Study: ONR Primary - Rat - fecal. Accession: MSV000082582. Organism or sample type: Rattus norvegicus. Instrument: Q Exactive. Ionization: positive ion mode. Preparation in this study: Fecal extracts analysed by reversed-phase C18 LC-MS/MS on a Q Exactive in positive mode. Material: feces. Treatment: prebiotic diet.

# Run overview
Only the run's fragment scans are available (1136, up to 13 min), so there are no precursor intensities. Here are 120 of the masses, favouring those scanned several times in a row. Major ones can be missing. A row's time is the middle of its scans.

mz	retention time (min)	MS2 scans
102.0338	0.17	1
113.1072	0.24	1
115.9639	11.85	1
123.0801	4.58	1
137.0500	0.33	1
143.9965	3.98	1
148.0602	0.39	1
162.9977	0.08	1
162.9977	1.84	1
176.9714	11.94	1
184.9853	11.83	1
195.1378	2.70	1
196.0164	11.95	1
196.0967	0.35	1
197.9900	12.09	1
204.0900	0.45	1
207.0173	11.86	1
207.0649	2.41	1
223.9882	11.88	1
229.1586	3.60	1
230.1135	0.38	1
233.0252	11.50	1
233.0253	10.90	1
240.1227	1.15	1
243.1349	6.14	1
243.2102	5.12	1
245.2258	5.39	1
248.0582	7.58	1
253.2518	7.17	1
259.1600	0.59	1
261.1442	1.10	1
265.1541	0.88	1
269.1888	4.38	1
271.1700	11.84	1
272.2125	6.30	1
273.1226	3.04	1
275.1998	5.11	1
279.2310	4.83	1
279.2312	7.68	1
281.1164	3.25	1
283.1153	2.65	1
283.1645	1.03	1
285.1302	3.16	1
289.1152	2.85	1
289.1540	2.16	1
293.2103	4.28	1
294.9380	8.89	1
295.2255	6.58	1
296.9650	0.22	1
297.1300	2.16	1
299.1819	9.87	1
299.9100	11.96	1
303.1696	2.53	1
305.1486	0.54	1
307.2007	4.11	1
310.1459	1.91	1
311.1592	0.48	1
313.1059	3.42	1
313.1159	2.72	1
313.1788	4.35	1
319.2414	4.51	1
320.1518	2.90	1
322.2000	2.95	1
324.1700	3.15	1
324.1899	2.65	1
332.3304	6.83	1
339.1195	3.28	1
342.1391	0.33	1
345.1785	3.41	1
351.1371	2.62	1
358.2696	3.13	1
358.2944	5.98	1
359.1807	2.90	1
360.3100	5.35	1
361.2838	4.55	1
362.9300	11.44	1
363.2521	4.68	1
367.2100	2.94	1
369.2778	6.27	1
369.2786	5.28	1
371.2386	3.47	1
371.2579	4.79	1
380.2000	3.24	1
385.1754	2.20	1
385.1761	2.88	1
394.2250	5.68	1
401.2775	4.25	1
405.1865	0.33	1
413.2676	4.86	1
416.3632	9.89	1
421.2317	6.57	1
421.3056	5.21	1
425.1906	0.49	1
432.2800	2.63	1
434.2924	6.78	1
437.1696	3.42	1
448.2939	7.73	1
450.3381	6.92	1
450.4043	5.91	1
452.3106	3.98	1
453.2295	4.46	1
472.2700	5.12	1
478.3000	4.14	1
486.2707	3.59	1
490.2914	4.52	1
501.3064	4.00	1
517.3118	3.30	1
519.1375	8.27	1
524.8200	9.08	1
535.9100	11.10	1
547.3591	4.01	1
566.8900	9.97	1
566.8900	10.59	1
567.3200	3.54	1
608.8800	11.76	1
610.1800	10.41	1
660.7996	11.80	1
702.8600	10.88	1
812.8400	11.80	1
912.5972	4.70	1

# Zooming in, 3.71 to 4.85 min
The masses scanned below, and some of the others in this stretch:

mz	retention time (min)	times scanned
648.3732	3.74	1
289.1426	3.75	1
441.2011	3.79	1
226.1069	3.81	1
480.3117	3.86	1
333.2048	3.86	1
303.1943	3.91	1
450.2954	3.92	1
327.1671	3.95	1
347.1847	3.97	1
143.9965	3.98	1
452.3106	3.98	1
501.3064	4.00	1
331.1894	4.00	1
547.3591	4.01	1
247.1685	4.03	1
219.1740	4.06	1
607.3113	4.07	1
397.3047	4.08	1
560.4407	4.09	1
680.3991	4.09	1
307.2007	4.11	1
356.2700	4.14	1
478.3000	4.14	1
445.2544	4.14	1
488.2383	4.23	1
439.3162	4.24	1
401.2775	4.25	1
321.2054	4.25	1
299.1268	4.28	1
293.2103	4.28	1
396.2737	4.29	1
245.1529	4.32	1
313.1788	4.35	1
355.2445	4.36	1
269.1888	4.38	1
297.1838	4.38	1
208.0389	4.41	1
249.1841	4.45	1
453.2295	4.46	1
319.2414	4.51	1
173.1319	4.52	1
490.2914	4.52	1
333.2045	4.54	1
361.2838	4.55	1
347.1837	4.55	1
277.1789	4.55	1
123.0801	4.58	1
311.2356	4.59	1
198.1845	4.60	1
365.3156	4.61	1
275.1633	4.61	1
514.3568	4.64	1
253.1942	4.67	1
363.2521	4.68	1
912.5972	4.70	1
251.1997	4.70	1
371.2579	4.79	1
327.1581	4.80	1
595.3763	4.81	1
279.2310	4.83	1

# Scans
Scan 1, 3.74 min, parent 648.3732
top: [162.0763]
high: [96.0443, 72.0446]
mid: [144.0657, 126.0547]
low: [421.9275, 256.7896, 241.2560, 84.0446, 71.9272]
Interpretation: Low-mass fragments fit 144.0657 C6H10NO3+, 96.0443 C5H6NO+, 72.0446 C3H6NO+. Formula candidates: C35H54NO10+, score 0.61. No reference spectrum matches.

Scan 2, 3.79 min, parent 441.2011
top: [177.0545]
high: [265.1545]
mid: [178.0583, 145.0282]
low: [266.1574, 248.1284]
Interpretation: [M+H]+ of Diferuloyl putrescine (C24H28N2O6); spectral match. COc1cc(C=CC(=O)NCCCCNC(=O)C=Cc2ccc(O)c(OC)c2)ccc1O.
Peak formulas, by exact mass:
- 145.0282 = C9H5O2+
- 177.0545 = C10H9O3+ feruloyl acylium
- 248.1284 = C14H18NO3+ (*CCCCNC(=O)C=Cc1ccc(O)c(OC)c1)
- 265.1545 = C14H21N2O3+ (*NCCCCNC(=O)C=Cc1ccc(O)c(OC)c1)

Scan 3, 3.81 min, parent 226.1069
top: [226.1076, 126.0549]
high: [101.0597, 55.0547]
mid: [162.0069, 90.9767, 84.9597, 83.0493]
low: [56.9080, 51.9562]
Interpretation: Tentative composition C11H16NO4+. Confidence 0.63.
Structure candidates for C11H15NO4 [M+H]+, most likely first:
- 5-(3-hydroxy-2-methyl-4-oxo-1-pyridinyl)pentanoic acid, Cc1c(O)c(=O)ccn1CCCCC(=O)O: 0.35
- other: 0.65
Peak formulas, by exact mass:
- 55.0547 = C4H7+ loss of C7H9NO4
- 83.0493 = C5H7O+ loss of C6H9NO3
- 101.0597 = C5H9O2+ loss of C6H7NO2
- 126.0549 = C6H8NO2+ loss of C5H8O2
- 226.1076 = C11H16NO4+ precursor

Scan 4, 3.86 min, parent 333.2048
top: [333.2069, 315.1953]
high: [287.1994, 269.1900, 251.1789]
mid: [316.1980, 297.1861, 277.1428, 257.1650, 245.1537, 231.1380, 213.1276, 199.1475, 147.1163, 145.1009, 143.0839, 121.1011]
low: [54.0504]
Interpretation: Likely formula C20H28O4 ([M+H]+, ion C20H29O4+). Confidence 0.94.
Structure candidates for C20H28O4 [M+H]+, most likely first:
- Gibberellin A12, C=C1CC23CC1CCC2C1(C)CCCC(C)(C(=O)O)C1C3C(=O)O: 0.24
- Marrubiin, CC1CC2OC(=O)C3(C)CCCC(C)(C23)C1(O)CCc1ccoc1: 0.24
- CC(C)(O)c1ccc2c(c1)C(O)CC1C(C)(C(=O)O)CCCC21C: 0.18
- other: 0.34
Peak formulas, by exact mass:
- 121.1011 = C9H13+
- 145.1009 = C11H13+ loss of C9H16O4
- 147.1163 = C11H15+ loss of C9H14O4
- 199.1475 = C15H19+ loss of C5H10O4
- 213.1276 = C15H17O+ loss of C5H12O3
- 231.1380 = C15H19O2+ loss of C5H10O2
- 245.1537 = C16H21O2+ loss of C4H8O2
- 251.1789 = C19H23+
- 269.1900 = C19H25O+ loss of CH2O2 + H2O
- 277.1428 = C16H21O4+ loss of C4H8
- 287.1994 = C19H27O2+ loss of CH2O2
- 297.1861 = C20H25O2+ loss of 2 H2O
- 315.1953 = C20H27O3+ loss of H2O
- 333.2069 = C20H29O4+ precursor

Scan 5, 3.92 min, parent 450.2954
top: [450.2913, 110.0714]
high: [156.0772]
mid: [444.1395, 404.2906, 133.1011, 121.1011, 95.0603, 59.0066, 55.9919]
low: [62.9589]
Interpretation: Mass differences fit CH2O2 to 404.2906. Formula candidates: C24H40N3O5+, score 0.87. If right, neutral C24H39N3O5, [M+H]+. If C24H40N3O5+: peaks explained: 404.2906 C23H38N3O3+, 156.0772 C6H10N3O2+, 133.1011 C10H13+, 121.1011 C9H13+, 110.0714 C5H8N3+, 95.0603 C5H7N2+. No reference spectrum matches.

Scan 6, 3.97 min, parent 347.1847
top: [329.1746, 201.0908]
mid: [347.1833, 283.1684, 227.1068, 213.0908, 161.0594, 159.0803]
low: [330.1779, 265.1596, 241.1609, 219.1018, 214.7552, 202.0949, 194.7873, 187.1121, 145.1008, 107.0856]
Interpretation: The ion is C20H27O5+. Confidence 1.00.
Peak formulas, by exact mass:
- 159.0803 = C11H11O+ loss of C9H16O4
- 161.0594 = C10H9O2+ loss of C10H18O3
- 201.0908 = C13H13O2+ loss of C7H14O3
- 213.0908 = C14H13O2+ loss of C6H14O3
- 227.1068 = C15H15O2+ loss of C5H12O3
- 283.1684 = C19H23O2+ loss of CH2O2 + H2O
- 329.1746 = C20H25O4+ loss of H2O
- 347.1833 = C20H27O5+ precursor

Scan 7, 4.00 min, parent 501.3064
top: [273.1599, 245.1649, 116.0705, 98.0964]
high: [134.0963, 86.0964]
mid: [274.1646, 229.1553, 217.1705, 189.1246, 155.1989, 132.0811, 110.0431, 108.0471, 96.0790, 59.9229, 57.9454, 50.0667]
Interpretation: Low-mass fragments fit 134.0963 C9H12N+, 132.0811 C9H10N+, 116.0705 C5H10NO2+, 98.0964 C6H12N+, 86.0964 C5H12N+. Often a marker: 86.0964 (leucine or isoleucine immonium); isomers are possible. Formula candidates: C27H41N4O5+, score 0.13. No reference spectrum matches.

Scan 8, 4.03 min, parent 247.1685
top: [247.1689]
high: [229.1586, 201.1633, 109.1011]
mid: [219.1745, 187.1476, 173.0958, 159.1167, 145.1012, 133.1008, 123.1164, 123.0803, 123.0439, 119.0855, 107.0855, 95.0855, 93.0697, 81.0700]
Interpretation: The ion is C16H23O2+. Confidence 1.00.
Peak formulas, by exact mass:
- 81.0700 = C6H9+ loss of C10H14O2
- 93.0697 = C7H9+ loss of C9H14O2
- 95.0855 = C7H11+ loss of C9H12O2
- 107.0855 = C8H11+ loss of C8H12O2
- 109.1011 = C8H13+ loss of C8H10O2
- 119.0855 = C9H11+ loss of C7H12O2
- 123.0439 = C7H7O2+ loss of C9H16
- 123.0803 = C8H11O+ loss of C8H12O
- 123.1164 = C9H15+ loss of C7H8O2
- 133.1008 = C10H13+ loss of C6H10O2
- 145.1012 = C11H13+ loss of C5H10O2
- 159.1167 = C12H15+ loss of C4H8O2
- 173.0958 = C12H13O+ loss of C4H10O
- 187.1476 = C14H19+ loss of C2H4O2
- 201.1633 = C15H21+ loss of CH2O2
- 219.1745 = C15H23O+ loss of CO
- 229.1586 = C16H21O+ loss of H2O
- 247.1689 = C16H23O2+ precursor

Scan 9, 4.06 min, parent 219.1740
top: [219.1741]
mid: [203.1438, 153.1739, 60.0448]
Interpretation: Tentative composition C15H23O+.

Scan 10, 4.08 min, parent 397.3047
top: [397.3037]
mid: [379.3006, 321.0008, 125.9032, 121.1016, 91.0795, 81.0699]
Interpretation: Tentative composition C22H41N2O4+.

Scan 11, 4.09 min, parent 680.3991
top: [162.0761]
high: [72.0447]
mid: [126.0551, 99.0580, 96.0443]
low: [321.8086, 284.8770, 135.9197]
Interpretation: Low-mass fragments fit 126.0551 C6H8NO2+, 96.0443 C5H6NO+, 72.0447 C3H6NO+. Formula candidates: C36H58NO11+, score 0.54. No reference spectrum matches.

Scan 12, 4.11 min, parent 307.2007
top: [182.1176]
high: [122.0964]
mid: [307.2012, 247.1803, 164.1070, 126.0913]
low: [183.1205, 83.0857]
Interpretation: Tentative composition C17H27N2O3+. Confidence 0.51.
Peak formulas, by exact mass:
- 122.0964 = C8H12N+ loss of C9H15NO3
- 126.0913 = C7H12NO+ loss of C10H15NO2
- 164.1070 = C10H14NO+ loss of C7H13NO2
- 182.1176 = C10H16NO2+ loss of C7H11NO
- 247.1803 = C15H23N2O+ loss of C2H4O2
- 307.2012 = C17H27N2O3+ precursor

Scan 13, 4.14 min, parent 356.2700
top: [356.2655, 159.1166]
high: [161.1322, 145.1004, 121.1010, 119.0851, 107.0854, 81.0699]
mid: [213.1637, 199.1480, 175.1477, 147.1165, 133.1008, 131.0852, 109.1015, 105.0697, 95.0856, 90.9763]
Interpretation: Low-mass fragments fit 161.1322 C12H17+, 159.1166 C12H15+, 147.1165 C11H15+, 145.1004 C11H13+, 133.1008 C10H13+, 131.0852 C10H11+, 121.1010 C9H13+, 119.0851 C9H11+, 109.1015 C8H13+, 107.0854 C8H11+, 105.0697 C8H9+, 95.0856 C7H11+, 81.0699 C6H9+. Formula: undetermined. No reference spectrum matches.

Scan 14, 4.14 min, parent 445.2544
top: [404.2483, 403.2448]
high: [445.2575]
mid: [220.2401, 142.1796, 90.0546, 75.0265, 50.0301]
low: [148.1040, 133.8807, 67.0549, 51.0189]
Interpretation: Likely formula C24H38O6 ([M+Na]+, ion C24H38NaO6+). Confidence 0.85.
Peak formulas, by exact mass:
- 67.0549 = C5H7+
- 403.2448 = C22H36NaO5+ loss of C2H2O
- 445.2575 = C24H38NaO6+ precursor

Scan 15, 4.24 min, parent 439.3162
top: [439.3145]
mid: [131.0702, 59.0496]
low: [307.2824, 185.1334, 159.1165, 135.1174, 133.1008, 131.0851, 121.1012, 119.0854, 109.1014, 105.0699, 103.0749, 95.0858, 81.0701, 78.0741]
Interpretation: Low-mass fragments fit 159.1165 C12H15+, 135.1174 C10H15+, 133.1008 C10H13+, 131.0851 C10H11+, 131.0702 C6H11O3+, 121.1012 C9H13+, 119.0854 C9H11+, 109.1014 C8H13+, 105.0699 C8H9+, 95.0858 C7H11+, 81.0701 C6H9+, 59.0496 C3H7O+. Formula: undetermined. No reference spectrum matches.

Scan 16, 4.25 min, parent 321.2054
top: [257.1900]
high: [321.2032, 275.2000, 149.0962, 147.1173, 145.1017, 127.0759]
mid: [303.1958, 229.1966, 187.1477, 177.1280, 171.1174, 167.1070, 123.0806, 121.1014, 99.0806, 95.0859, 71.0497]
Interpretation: The ion is C19H29O4+. Confidence 0.99.
Peak formulas, by exact mass:
- 71.0497 = C4H7O+
- 95.0859 = C7H11+
- 99.0806 = C6H11O+
- 121.1014 = C9H13+
- 123.0806 = C8H11O+ loss of C11H18O3
- 127.0759 = C7H11O2+ loss of C12H18O2
- 145.1017 = C11H13+ loss of C8H16O4
- 147.1173 = C11H15+ loss of C8H14O4
- 149.0962 = C10H13O+ loss of C9H16O3
- 167.1070 = C10H15O2+ loss of C9H14O2
- 171.1174 = C13H15+ loss of C6H14O4
- 177.1280 = C12H17O+ loss of C7H12O3
- 187.1477 = C14H19+ loss of C5H10O4
- 257.1900 = C18H25O+ loss of CH2O2 + H2O
- 275.2000 = C18H27O2+ loss of CH2O2
- 303.1958 = C19H27O3+ loss of H2O
- 321.2032 = C19H29O4+ precursor

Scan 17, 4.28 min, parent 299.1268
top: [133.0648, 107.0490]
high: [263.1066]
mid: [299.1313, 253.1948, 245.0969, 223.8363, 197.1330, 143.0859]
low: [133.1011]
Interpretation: Likely Enterolactone, O=C1OCC(Cc2cccc(O)c2)C1Cc1cccc(O)c1 (C18H18O4, [M+H]+). Confidence 0.76. Likely class: Furanoid lignans.
Structure candidates for C18H18O4 [M+H]+, most likely first:
- Enterolactone, O=C1OCC(Cc2cccc(O)c2)C1Cc1cccc(O)c1: 0.76
- other: 0.24
Peak formulas, by exact mass:
- 107.0490 = C7H7O+ (*Cc1cccc(O)c1)
- 133.0648 = C9H9O+ loss of C9H10O3
- 133.1011 = C10H13+ loss of C8H6O4
- 143.0859 = C11H11+ loss of C7H8O4
- 197.1330 = C15H17+ loss of C3H2O4
- 245.0969 = C18H13O+ loss of 3 H2O
- 263.1066 = C18H15O2+ loss of 2 H2O
- 299.1313 = C18H19O4+ precursor

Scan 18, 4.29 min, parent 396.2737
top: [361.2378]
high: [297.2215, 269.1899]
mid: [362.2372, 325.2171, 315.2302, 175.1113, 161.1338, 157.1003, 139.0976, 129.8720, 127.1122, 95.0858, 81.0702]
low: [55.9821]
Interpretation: Likely formula C22H34O5 ([M+NH4]+, ion C22H38NO5+). Confidence 0.93.
Peak formulas, by exact mass:
- 81.0702 = C6H9+
- 95.0858 = C7H11+
- 127.1122 = C8H15O+
- 157.1003 = C12H13+
- 175.1113 = C12H15O+
- 269.1899 = C19H25O+
- 297.2215 = C21H29O+
- 315.2302 = C21H31O2+
- 325.2171 = C22H29O2+
- 361.2378 = C22H33O4+ loss of H2O + NH3

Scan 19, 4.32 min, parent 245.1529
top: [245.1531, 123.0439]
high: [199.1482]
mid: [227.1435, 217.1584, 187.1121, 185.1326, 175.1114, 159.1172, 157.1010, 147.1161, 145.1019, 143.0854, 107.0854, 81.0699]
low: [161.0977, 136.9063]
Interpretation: The ion is C16H21O2+. Confidence 0.99.
Peak formulas, by exact mass:
- 81.0699 = C6H9+ loss of C10H12O2
- 107.0854 = C8H11+ loss of C8H10O2
- 123.0439 = C7H7O2+ loss of C9H14
- 143.0854 = C11H11+ loss of C5H10O2
- 145.1019 = C11H13+ loss of C5H8O2
- 147.1161 = C11H15+ loss of C5H6O2
- 157.1010 = C12H13+ loss of C4H8O2
- 159.1172 = C12H15+ loss of C4H6O2
- 175.1114 = C12H15O+ loss of C4H6O
- 185.1326 = C14H17+ loss of C2H4O2
- 187.1121 = C13H15O+ loss of C3H6O
- 199.1482 = C15H19+ loss of CH2O2
- 217.1584 = C15H21O+ loss of CO
- 227.1435 = C16H19O+ loss of H2O
- 245.1531 = C16H21O2+ precursor

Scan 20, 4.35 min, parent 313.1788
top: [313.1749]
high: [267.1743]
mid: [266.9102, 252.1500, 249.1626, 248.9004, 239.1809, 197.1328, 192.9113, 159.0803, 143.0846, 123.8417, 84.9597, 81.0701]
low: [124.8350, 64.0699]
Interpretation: Mass differences fit CH2O2 to 267.1743, CH2O2 + H2O to 249.1626. Low-mass fragments fit 81.0701 C6H9+. Formula: undetermined. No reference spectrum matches.

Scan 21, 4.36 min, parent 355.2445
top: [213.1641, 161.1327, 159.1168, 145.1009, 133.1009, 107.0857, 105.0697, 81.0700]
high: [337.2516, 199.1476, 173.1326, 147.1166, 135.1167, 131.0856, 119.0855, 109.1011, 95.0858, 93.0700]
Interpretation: Low-mass fragments fit 173.1326 C13H17+, 161.1327 C12H17+, 159.1168 C12H15+, 147.1166 C11H15+, 145.1009 C11H13+, 135.1167 C10H15+, 133.1009 C10H13+, 131.0856 C10H11+, 119.0855 C9H11+, 109.1011 C8H13+, 107.0857 C8H11+, 105.0697 C8H9+, 95.0858 C7H11+, 93.0700 C7H9+, 81.0700 C6H9+. Formula candidates: C24H35S+, score 0.10. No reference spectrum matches.

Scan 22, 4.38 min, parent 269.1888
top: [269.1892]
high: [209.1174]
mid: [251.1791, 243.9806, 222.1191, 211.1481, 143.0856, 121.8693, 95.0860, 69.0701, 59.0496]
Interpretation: The ion is C19H25O+. A better scan would help confirm this.

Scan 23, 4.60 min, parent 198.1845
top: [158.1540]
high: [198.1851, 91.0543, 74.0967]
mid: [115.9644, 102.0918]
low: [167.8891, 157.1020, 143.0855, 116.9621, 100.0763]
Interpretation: Tentative composition C12H24NO+. Confidence 0.74.
Peak formulas, by exact mass:
- 74.0967 = C4H12N+ loss of C8H12O
- 91.0543 = C7H7+
- 102.0918 = C5H12NO+ loss of C7H12
- 158.1540 = C9H20NO+ loss of C3H4
- 198.1851 = C12H24NO+ precursor

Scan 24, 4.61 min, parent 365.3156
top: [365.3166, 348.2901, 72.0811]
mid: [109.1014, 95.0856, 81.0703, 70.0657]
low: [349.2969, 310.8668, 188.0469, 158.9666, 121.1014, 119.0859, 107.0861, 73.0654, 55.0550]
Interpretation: A weak lead: FA 18:3;O amide of putrescine, C22H40N2O2, [M+H]+. Confidence 0.83.
Peak formulas, by exact mass:
- 70.0657 = C4H8N+
- 72.0811 = C4H10N+
- 73.0654 = C4H9O+
- 81.0703 = C6H9+
- 95.0856 = C7H11+
- 107.0861 = C8H11+
- 109.1014 = C8H13+
- 119.0859 = C9H11+
- 121.1014 = C9H13+
- 348.2901 = C22H38NO2+ loss of NH3
- 365.3166 = C22H41N2O2+ precursor

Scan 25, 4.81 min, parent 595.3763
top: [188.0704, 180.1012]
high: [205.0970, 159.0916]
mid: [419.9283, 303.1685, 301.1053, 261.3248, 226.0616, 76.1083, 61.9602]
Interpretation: [M+H]+ of C35H50N2O6; a weak lead is Trp-CA, CC(CCC(=O)NC(Cc1c[nH]c2ccccc12)C(=O)O)C1CCC2C3C(O)CC4CC(O)CCC4(C)C3CC(O)C12C or something close to it. A better scan would help confirm this. Confidence 0.64.
Structure candidates for C35H50N2O6 [M+H]+, most likely first:
- Trp-CA, CC(CCC(=O)NC(Cc1c[nH]c2ccccc12)C(=O)O)C1CCC2C3C(O)CC4CC(O)CCC4(C)C3CC(O)C12C: 0.17
- other: 0.83
Peak formulas, by exact mass:
- 159.0916 = C10H11N2+
- 180.1012 = C10H14NO2+
- 188.0704 = C11H10NO2+
- 205.0970 = C11H13N2O2+

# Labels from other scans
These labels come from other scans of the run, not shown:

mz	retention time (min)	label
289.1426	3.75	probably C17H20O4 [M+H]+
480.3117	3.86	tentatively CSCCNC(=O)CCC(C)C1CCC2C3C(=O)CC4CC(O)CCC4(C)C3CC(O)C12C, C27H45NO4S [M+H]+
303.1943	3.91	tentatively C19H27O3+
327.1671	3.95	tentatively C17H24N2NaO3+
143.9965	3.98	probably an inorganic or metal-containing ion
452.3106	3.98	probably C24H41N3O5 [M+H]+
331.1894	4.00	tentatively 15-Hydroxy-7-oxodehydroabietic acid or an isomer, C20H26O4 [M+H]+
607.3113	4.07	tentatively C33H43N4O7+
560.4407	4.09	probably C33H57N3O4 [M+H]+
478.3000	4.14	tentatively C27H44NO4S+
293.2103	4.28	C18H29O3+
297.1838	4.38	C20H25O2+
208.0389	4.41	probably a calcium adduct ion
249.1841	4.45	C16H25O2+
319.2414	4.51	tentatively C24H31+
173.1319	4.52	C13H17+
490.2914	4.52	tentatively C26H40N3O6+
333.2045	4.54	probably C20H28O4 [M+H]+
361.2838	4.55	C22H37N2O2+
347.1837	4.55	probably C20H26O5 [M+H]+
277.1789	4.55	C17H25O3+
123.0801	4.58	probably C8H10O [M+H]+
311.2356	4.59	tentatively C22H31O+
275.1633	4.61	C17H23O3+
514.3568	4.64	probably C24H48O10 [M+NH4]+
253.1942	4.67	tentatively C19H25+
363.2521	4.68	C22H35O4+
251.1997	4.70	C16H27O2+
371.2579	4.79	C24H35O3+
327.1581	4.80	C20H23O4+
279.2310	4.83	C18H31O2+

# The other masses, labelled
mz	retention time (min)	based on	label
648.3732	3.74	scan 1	unlabelled
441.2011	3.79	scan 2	putatively Diferuloyl putrescine, C24H28N2O6 [M+H]+
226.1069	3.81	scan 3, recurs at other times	tentatively C11H16NO4+ (perhaps background, or a peak's tail)
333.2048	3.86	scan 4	probably C20H28O4 [M+H]+
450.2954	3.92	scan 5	unlabelled
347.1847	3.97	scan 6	C20H27O5+
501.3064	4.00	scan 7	unlabelled
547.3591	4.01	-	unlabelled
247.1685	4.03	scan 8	C16H23O2+
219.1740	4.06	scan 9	tentatively C15H23O+
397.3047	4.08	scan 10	tentatively C22H41N2O4+
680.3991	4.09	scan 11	unlabelled
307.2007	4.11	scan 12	tentatively C17H27N2O3+
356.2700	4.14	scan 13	unlabelled
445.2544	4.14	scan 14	probably C24H38O6 [M+Na]+
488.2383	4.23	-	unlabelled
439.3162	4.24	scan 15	unlabelled
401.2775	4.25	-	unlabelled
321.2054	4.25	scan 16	C19H29O4+
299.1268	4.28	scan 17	likely Enterolactone, C18H18O4 [M+H]+
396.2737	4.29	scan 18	probably C22H34O5 [M+NH4]+
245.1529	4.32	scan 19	C16H21O2+
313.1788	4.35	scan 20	unlabelled
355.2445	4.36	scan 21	unlabelled
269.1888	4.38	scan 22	probably C19H25O+
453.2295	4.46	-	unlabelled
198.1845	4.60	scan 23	tentatively C12H24NO+
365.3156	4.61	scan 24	tentatively FA 18:3;O amide of putrescine, C22H40N2O2 [M+H]+
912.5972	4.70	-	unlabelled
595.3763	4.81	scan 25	tentatively Trp-CA or an isomer, C35H50N2O6 [M+H]+